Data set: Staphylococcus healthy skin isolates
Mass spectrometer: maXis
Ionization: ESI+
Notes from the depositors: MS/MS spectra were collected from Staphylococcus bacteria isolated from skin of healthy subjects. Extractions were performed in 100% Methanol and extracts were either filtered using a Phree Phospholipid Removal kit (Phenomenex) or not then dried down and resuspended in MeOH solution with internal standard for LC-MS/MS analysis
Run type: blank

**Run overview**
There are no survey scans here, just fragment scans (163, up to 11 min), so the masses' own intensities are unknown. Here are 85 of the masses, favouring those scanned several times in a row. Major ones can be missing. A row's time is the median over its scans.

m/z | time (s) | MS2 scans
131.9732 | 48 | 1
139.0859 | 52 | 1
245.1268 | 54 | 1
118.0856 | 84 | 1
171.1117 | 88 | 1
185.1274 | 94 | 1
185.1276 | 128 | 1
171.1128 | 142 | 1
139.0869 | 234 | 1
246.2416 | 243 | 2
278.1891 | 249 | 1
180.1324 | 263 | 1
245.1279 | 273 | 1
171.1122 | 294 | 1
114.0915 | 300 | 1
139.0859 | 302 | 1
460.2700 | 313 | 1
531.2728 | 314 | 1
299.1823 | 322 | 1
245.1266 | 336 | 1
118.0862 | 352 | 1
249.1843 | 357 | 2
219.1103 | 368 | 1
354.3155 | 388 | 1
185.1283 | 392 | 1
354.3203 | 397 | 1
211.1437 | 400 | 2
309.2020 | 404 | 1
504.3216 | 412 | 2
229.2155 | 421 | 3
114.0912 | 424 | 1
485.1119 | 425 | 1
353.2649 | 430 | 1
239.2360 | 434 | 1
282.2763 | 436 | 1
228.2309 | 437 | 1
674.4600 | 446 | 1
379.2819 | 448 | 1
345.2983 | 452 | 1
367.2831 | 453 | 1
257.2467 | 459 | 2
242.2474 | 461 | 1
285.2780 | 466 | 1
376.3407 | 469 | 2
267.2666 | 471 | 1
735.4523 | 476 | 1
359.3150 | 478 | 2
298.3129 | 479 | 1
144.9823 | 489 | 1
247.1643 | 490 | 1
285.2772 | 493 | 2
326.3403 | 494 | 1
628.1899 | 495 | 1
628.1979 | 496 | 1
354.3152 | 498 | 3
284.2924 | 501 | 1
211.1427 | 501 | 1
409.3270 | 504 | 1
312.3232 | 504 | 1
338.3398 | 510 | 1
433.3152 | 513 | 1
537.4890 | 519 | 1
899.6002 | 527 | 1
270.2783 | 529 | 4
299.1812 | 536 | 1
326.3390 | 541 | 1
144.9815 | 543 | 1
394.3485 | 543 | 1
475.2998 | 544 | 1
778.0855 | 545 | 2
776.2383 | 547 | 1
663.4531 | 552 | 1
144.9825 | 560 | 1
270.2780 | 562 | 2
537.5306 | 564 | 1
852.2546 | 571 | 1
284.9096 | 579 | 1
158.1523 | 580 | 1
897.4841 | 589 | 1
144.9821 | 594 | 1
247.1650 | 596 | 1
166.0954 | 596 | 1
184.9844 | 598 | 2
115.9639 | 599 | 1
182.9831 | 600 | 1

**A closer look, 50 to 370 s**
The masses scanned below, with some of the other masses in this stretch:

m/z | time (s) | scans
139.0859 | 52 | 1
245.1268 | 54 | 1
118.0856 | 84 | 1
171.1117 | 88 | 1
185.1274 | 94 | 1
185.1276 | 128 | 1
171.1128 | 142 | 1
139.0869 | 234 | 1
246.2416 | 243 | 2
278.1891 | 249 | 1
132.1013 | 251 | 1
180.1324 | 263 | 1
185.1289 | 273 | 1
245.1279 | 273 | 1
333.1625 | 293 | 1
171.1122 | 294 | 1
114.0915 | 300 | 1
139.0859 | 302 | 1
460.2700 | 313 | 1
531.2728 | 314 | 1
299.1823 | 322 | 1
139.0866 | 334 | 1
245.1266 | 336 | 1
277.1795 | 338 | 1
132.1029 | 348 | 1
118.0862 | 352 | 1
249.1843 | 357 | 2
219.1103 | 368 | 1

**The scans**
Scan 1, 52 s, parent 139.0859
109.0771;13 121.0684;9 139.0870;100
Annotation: Ion C7H11N2O+, likely [M+H]+ of C7H10N2O; structure open. A better scan would help confirm this.
Peak assignments:
- 139.0870 C7H11N2O+ precursor
- 109.0771 C6H9N2+ (CH2O lost)
Candidates for C7H10N2O [M+H]+, with the chance of each:
- (3,5-dimethylpyridazin-4-yl)methanol, Cc1cnnc(C)c1CO (0.22)
- (3-amino-5-methyl-4-pyridinyl)methanol, Cc1cncc(N)c1CO (0.03)
- none of these (0.75)

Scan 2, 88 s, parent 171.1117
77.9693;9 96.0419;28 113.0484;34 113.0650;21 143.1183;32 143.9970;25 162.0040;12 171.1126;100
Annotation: Ion formula probably C8H15N2O2+. A better scan would help confirm this.

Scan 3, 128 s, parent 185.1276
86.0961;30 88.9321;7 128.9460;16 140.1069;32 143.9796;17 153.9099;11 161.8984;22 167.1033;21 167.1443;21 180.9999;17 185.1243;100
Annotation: Neutral losses: CH3NO to 140.1069. Low-mass fragments fit 86.0961 C5H12N+. No formula scored well. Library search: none.

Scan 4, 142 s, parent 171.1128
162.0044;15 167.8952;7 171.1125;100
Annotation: Ion formula probably C8H15N2O2+. Possibly formed in the source.

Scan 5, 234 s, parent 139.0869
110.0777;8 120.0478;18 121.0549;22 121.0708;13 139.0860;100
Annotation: Composition C7H11N2O+; not identified further. A better scan would help confirm this.

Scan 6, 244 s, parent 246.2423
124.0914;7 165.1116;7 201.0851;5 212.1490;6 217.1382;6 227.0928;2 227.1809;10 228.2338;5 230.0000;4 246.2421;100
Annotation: Ion formula probably C14H32NO2+.

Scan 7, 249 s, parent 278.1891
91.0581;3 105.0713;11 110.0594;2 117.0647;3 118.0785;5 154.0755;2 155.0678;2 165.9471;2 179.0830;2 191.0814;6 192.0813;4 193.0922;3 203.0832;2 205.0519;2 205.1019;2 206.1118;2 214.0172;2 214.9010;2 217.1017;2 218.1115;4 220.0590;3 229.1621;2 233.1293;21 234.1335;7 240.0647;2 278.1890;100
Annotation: Composition C20H24N+; not identified further.

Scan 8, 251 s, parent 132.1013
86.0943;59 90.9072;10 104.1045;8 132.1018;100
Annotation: Composition C6H14NO2+; not identified further.

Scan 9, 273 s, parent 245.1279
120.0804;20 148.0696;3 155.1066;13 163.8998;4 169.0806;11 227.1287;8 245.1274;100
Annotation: Ion formula probably C14H17N2O2+.

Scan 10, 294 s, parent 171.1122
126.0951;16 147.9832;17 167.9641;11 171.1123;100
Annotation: Ion formula probably C8H15N2O2+.

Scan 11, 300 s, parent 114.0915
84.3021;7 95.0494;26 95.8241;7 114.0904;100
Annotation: Ion formula probably C6H12NO+. Another ion of the same compound would help confirm this.

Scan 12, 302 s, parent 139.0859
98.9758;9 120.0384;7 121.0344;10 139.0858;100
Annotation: Ion formula probably C7H11N2O+.

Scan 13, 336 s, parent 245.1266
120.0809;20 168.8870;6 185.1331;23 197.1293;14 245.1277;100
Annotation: Ion formula probably C14H17N2O2+.

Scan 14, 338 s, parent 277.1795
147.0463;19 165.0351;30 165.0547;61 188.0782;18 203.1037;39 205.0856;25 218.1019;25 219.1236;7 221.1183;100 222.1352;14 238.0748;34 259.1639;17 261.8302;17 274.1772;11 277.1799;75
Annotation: Ion formula probably C17H25O3+.

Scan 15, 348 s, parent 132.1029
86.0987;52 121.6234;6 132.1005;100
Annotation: Ion formula probably C6H14NO2+. A better scan would help confirm this.

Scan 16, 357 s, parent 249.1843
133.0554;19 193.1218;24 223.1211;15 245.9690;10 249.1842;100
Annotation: Composition C16H25O2+; not identified further. A better scan would help confirm this.

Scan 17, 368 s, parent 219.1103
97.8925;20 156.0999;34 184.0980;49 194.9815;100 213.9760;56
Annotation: Ion formula probably C10H16N2NaO2+. Another ion of the same compound would help confirm this.

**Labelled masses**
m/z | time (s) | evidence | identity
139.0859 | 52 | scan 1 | probably C7H10N2O [M+H]+
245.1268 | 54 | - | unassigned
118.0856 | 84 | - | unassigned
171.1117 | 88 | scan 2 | tentatively C8H15N2O2+
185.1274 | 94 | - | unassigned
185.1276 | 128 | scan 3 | unassigned
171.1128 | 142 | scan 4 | tentatively C8H15N2O2+
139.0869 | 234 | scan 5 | probably C7H11N2O+
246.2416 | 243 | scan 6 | tentatively C14H32NO2+
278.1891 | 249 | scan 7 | probably C20H24N+
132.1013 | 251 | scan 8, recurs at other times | probably C6H14NO2+ (perhaps background, or a peak's tail)
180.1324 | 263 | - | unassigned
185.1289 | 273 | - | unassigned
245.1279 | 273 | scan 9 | tentatively C14H17N2O2+
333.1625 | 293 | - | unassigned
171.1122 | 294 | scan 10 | tentatively C8H15N2O2+
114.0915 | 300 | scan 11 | tentatively C6H12NO+
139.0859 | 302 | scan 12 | tentatively C7H11N2O+
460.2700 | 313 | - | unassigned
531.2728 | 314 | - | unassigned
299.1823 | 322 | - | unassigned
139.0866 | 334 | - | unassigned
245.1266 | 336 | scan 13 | tentatively C14H17N2O2+
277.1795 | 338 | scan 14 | tentatively C17H25O3+
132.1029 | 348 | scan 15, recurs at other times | tentatively C6H14NO2+ (perhaps background, or a peak's tail)
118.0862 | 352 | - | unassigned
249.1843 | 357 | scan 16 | probably C16H25O2+
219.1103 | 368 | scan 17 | tentatively C10H16N2NaO2+